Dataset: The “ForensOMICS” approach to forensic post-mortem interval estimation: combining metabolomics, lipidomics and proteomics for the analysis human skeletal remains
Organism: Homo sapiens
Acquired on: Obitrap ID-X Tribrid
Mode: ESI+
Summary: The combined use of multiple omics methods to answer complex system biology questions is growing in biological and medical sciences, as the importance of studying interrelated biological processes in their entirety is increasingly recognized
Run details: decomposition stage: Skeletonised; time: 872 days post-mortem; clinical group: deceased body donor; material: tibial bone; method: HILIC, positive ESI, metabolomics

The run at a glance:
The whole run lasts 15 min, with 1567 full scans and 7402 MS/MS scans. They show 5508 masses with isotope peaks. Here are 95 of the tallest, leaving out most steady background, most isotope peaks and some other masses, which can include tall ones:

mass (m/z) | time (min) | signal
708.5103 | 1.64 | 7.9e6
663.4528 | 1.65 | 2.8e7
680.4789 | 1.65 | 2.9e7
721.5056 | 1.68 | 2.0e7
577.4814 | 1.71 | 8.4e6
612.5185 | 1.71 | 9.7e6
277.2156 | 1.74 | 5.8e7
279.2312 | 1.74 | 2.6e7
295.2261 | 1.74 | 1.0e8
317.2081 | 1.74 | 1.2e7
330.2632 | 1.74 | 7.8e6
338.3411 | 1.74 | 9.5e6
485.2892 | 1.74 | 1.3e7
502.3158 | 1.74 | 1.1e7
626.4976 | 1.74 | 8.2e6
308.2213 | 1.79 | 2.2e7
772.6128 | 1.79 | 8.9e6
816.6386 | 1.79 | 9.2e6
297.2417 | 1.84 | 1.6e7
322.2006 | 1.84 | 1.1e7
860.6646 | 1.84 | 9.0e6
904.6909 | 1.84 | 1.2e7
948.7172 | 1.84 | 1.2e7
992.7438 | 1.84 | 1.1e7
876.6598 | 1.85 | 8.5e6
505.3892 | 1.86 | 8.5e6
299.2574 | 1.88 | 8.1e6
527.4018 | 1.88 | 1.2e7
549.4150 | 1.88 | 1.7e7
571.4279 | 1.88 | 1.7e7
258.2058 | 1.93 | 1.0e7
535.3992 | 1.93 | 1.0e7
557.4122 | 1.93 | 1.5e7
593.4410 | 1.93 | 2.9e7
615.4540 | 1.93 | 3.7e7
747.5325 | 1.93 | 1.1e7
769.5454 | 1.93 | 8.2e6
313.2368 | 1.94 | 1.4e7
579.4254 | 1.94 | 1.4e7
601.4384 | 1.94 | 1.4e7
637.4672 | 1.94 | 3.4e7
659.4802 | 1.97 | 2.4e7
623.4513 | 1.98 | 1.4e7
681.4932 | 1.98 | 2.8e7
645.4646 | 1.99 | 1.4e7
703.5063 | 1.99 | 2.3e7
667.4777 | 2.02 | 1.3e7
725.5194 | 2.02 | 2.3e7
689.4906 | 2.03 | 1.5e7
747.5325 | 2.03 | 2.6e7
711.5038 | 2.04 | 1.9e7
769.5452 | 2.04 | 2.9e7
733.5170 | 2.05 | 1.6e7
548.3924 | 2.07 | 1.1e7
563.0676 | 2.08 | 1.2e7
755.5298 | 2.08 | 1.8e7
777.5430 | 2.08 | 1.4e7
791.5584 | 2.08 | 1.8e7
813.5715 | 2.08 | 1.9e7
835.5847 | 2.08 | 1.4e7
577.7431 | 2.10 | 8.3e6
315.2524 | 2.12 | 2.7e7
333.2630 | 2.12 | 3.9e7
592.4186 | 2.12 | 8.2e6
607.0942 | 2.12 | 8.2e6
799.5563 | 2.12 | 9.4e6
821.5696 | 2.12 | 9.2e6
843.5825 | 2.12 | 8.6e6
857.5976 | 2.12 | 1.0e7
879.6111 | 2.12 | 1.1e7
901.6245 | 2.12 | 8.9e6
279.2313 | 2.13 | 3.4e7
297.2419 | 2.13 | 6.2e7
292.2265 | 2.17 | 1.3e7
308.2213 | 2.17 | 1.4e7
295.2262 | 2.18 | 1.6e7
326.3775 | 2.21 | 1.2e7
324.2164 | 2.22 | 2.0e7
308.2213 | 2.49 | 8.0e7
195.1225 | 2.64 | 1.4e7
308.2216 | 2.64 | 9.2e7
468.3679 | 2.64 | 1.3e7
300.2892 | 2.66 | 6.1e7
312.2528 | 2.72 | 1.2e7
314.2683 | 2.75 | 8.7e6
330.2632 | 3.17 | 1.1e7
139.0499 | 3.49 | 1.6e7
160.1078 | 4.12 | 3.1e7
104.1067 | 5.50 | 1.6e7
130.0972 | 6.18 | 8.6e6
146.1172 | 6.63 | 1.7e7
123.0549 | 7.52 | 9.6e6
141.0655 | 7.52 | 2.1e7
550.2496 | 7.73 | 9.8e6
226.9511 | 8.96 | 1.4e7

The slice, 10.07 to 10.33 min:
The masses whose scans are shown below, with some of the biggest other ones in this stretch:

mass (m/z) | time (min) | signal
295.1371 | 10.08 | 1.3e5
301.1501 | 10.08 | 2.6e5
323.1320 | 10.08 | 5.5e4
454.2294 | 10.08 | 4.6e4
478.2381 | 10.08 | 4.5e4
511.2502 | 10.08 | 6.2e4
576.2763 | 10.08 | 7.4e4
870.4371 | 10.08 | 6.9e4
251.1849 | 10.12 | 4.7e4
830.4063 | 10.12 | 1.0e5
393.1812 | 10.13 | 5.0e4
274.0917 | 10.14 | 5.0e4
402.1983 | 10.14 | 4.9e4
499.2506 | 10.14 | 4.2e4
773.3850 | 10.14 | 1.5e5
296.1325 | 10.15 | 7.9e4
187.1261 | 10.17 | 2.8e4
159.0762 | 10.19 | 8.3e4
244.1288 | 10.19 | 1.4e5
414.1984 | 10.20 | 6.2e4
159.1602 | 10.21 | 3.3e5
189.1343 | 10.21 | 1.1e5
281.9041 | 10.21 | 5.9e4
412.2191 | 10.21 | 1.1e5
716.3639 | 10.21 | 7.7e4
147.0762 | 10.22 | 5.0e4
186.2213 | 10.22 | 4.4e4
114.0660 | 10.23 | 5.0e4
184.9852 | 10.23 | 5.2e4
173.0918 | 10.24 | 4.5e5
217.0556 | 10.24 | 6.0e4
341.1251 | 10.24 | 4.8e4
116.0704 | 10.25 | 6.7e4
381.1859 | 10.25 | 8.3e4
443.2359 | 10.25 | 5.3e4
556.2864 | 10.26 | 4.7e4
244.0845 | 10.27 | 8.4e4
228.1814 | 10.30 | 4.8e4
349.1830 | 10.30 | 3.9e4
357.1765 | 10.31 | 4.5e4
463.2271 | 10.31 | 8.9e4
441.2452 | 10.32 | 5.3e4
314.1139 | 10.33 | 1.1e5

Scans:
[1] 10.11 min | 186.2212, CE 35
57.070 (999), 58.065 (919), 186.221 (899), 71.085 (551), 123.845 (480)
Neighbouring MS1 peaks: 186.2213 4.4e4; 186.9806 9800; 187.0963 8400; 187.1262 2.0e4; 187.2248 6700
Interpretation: Ion formula C12H28N+; adduct and structure open. Class: Organonitrogen compounds.
Fragment ions: 57.070 C4H9+; 58.065 C3H8N+; 71.085 C5H11+; 186.221 precursor

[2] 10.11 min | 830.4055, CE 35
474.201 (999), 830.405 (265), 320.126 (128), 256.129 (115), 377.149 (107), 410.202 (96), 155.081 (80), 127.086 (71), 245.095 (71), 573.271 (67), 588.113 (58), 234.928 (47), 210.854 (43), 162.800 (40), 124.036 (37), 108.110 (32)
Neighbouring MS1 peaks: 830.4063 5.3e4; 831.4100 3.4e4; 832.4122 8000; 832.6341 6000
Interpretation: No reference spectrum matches. Formula: undetermined.

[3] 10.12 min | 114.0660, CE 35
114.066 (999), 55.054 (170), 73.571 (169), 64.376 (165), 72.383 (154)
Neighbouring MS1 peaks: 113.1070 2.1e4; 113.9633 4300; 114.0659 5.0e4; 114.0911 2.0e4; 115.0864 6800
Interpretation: Best ion formula, uncertain: C4H8N3O+. This scan alone may not settle the call.

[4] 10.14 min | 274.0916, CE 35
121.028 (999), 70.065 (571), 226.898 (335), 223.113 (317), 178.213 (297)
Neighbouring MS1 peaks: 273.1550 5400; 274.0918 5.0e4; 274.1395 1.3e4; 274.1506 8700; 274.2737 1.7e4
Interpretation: Best ion formula, uncertain: C11H16NO7+.
Fragment ions: 70.065 C4H8N+; 121.028 C7H5O2+
Candidates for C11H17NO8 [M+H-H2O]+, with the chance of each: 5-N-Acetyl-2-deoxy-2,3-didehydro-neuraminic acid, CC(=O)NC1C(O)C=C(C(=O)O)OC1C(O)C(O)CO (0.29); other (0.71)

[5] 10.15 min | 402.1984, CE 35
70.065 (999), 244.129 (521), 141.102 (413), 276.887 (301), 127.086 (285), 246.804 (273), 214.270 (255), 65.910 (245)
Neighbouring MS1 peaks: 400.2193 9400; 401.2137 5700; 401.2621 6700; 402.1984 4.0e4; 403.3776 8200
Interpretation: Ion C16H28N5O7+, likely [M+H]+ of C16H27N5O7; structure open. This scan alone may not settle the call.
Fragment ions: 70.065 C4H8N+; 127.086 C6H11N2O+; 141.102 C7H13N2O+; 244.129 C10H18N3O4+

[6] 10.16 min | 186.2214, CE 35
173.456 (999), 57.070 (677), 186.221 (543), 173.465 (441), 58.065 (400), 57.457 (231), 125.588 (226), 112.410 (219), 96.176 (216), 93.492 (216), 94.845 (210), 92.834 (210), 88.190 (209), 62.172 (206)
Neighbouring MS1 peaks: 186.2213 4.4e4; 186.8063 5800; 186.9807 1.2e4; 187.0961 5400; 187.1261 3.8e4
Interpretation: Ion formula C12H28N+; adduct and structure open. This scan alone may not settle the call. Some main peaks are unassigned, so the spectrum may be mixed.

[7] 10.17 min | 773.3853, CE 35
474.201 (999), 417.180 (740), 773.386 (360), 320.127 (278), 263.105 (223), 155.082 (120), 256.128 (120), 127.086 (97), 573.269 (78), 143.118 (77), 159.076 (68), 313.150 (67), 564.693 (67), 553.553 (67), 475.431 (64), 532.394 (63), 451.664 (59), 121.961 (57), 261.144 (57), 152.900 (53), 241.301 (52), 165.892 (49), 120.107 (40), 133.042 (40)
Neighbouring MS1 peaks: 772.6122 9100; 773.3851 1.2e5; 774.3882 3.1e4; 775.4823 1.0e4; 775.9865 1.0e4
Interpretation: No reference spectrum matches. Formula: undetermined.

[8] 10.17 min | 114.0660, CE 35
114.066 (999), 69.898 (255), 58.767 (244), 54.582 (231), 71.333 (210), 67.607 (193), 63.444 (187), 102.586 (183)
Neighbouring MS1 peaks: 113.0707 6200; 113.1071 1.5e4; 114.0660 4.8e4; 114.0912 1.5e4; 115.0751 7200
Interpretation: Best ion formula, uncertain: C4H8N3O+. This scan alone may not settle the call.

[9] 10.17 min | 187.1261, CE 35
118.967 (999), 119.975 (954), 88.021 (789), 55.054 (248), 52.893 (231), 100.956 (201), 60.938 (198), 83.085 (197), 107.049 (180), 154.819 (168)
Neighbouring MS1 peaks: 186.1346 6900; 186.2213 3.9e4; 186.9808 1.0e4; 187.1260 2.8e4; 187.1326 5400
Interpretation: Likely inorganic or metal-containing ion. This scan alone may not settle the call.

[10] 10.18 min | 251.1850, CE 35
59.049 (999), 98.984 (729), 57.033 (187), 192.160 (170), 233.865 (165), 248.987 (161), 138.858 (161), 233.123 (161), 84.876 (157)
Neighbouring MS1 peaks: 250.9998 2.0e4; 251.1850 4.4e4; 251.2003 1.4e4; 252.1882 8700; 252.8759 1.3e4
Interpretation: Ion formula C12H27O5+; adduct and structure open. This scan alone may not settle the call. Some main peaks are unassigned, so the spectrum may be mixed.

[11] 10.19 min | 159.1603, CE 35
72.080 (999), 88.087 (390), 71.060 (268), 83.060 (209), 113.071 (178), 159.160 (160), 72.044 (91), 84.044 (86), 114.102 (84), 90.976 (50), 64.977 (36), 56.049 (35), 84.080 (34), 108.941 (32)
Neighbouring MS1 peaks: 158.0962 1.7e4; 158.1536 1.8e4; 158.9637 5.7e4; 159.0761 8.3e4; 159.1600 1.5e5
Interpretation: Ion C7H19N4+, likely [M+H]+ of C7H18N4; structure open. Class: Organonitrogen compounds.
Fragment ions: 71.060 C3H7N2+ (loss of C4H12N2); 72.080 C4H10N+ (loss of C3H9N3); 83.060 C4H7N2+; 88.087 C3H10N3+ (loss of C4H9N); 114.102 C5H12N3+ (loss of C2H7N); 159.160 precursor
Candidates for C7H18N4 [M+H]+, with the chance of each: CN(C)C(=N)NCCCCN (in silico) (0.20); CCNC(=N)NCCCCN (0.07); other (0.73)

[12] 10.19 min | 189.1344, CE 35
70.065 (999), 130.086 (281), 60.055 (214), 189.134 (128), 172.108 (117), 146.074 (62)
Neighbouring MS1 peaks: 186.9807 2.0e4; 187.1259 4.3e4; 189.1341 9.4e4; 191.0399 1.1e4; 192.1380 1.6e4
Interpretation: Likely Arginine methyl ester, COC(=O)C(N)CCCN=C(N)N or a close isomer (C7H16N4O2, [M+H]+). Class: Carboxylic acids and derivatives.
Fragment ions: 70.065 C4H8N+; 130.086 C6H12NO2+ (loss of CH5N3); 172.108 C7H14N3O2+ (loss of NH3); 189.134 precursor

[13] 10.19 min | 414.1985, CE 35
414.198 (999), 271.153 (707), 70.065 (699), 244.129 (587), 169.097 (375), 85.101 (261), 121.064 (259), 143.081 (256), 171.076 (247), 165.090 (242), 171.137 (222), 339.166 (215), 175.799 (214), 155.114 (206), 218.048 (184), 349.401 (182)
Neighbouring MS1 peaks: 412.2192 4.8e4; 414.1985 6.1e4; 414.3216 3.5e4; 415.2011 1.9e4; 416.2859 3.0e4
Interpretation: Ion C17H28N5O7+, likely [M+H]+ of C17H27N5O7; structure open. Class: Polypeptides. This scan alone may not settle the call.
Fragment ions: 70.065 C4H8N+; 85.101 C6H13+; 121.064 C8H9O+; 143.081 C6H11N2O2+; 165.090 C10H13O2+; 169.097 C8H13N2O2+; 171.076 C7H11N2O3+; 171.137 C10H19O2+; 244.129 C10H18N3O4+; 271.153 C14H23O5+; 339.166 C15H23N4O5+ (loss of C2H5NO2); 414.198 precursor
Candidates for C17H27N5O7 [M+H]+, with the chance of each: CC(NC(=O)C1CCCN1C(=O)CNC(=O)C1CC(O)CN1)C(=O)NCC(=O)O (in silico) (0.15); other (0.85)

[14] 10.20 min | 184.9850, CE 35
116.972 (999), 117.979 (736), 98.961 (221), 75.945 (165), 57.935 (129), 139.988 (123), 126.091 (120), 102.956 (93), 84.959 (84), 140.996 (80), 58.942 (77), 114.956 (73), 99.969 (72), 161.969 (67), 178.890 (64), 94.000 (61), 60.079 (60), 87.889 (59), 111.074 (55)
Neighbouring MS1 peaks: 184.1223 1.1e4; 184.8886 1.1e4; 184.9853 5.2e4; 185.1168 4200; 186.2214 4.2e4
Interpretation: Likely inorganic or metal-containing ion.

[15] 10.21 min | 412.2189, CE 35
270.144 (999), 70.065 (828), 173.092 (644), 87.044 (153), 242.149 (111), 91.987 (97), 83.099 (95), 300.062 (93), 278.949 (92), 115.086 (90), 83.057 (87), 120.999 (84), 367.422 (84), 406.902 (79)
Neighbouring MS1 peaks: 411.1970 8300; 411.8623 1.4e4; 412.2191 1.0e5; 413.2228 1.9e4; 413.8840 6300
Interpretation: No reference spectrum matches. Formula: undetermined.

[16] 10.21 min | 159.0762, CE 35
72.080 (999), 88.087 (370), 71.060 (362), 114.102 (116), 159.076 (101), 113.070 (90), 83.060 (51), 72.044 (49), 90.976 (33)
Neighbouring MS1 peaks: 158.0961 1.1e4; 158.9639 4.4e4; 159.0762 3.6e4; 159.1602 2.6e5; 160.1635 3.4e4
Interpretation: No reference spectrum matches. Formula: undetermined. The spectrum may be mixed.

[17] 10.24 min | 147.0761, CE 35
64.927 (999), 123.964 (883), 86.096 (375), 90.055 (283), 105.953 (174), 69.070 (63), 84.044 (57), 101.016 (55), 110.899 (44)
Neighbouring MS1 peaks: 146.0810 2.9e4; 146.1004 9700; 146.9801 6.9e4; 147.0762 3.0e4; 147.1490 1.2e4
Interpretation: Ion formula C5H11N2O3+; adduct and structure open. Some main peaks are unassigned, so the spectrum may be mixed. The spectrum may be mixed.

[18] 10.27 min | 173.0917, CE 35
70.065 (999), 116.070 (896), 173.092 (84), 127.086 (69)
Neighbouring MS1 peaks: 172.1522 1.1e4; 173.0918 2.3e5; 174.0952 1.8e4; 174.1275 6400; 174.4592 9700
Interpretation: Ion formula C7H13N2O3+; adduct and structure open. Class: Carboxylic acids and derivatives. May be an in-source fragment.
Fragment ions: 70.065 C4H8N+; 116.070 C5H10NO2+ (loss of C2H3NO); 127.086 C6H11N2O+ (loss of CH2O2); 173.092 precursor

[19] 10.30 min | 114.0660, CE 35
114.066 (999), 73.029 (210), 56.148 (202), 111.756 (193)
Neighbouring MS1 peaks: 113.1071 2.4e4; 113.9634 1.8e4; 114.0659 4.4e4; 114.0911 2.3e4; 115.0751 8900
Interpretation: Best ion formula, uncertain: C4H8N3O+. This scan alone may not settle the call.

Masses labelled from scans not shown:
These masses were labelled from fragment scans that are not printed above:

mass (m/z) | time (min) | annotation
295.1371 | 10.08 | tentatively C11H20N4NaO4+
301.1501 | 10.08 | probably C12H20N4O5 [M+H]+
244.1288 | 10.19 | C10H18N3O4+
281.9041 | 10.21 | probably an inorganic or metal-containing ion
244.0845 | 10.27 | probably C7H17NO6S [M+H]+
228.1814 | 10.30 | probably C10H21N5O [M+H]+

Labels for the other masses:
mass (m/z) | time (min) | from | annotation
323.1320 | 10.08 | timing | probably [M+Na]+ of the molecule that gives 301.1501 (C12H20N4O5)
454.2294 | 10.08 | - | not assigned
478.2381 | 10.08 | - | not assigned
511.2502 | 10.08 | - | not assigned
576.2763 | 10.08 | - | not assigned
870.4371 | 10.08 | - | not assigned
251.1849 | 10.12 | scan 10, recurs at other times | probably C12H27O5+ (the spectrum may be mixed) (perhaps background, or a peak's tail)
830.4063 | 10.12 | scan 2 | not assigned
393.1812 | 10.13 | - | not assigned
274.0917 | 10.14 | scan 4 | tentatively C11H16NO7+
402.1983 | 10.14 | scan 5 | probably C16H27N5O7 [M+H]+
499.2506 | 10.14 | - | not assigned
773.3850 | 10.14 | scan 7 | not assigned
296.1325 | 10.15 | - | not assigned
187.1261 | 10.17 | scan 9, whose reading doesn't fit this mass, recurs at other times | not assigned (perhaps background, or a peak's tail)
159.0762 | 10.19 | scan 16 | not assigned
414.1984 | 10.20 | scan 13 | probably C17H27N5O7 [M+H]+
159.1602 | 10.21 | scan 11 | probably C7H18N4 [M+H]+
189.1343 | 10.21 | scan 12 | likely Arginine methyl ester or an isomer, C7H16N4O2 [M+H]+
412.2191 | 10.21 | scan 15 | not assigned
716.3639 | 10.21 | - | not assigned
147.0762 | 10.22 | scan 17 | probably C5H11N2O3+ (the spectrum may be mixed)
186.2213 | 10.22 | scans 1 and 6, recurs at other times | C12H28N+ (perhaps background, or a peak's tail)
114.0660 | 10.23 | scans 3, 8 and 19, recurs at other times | tentatively C4H8N3O+ (perhaps background, or a peak's tail)
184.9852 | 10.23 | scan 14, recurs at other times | probably an inorganic or metal-containing ion (perhaps background, or a peak's tail)
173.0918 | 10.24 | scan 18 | C7H13N2O3+
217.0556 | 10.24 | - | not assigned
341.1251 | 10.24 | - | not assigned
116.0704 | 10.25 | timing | probably an in-source fragment of the molecule that gives 173.0918 (C7H13N2O3+)
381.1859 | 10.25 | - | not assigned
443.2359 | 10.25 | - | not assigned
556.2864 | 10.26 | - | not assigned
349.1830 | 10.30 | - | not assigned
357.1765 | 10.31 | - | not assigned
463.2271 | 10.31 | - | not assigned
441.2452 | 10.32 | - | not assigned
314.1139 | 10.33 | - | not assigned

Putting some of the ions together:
- At 10.08 min, 2 masses probably come from one molecule, C12H20N4O5: 301.1501 [M+H]+ and 323.1320 [M+Na]+.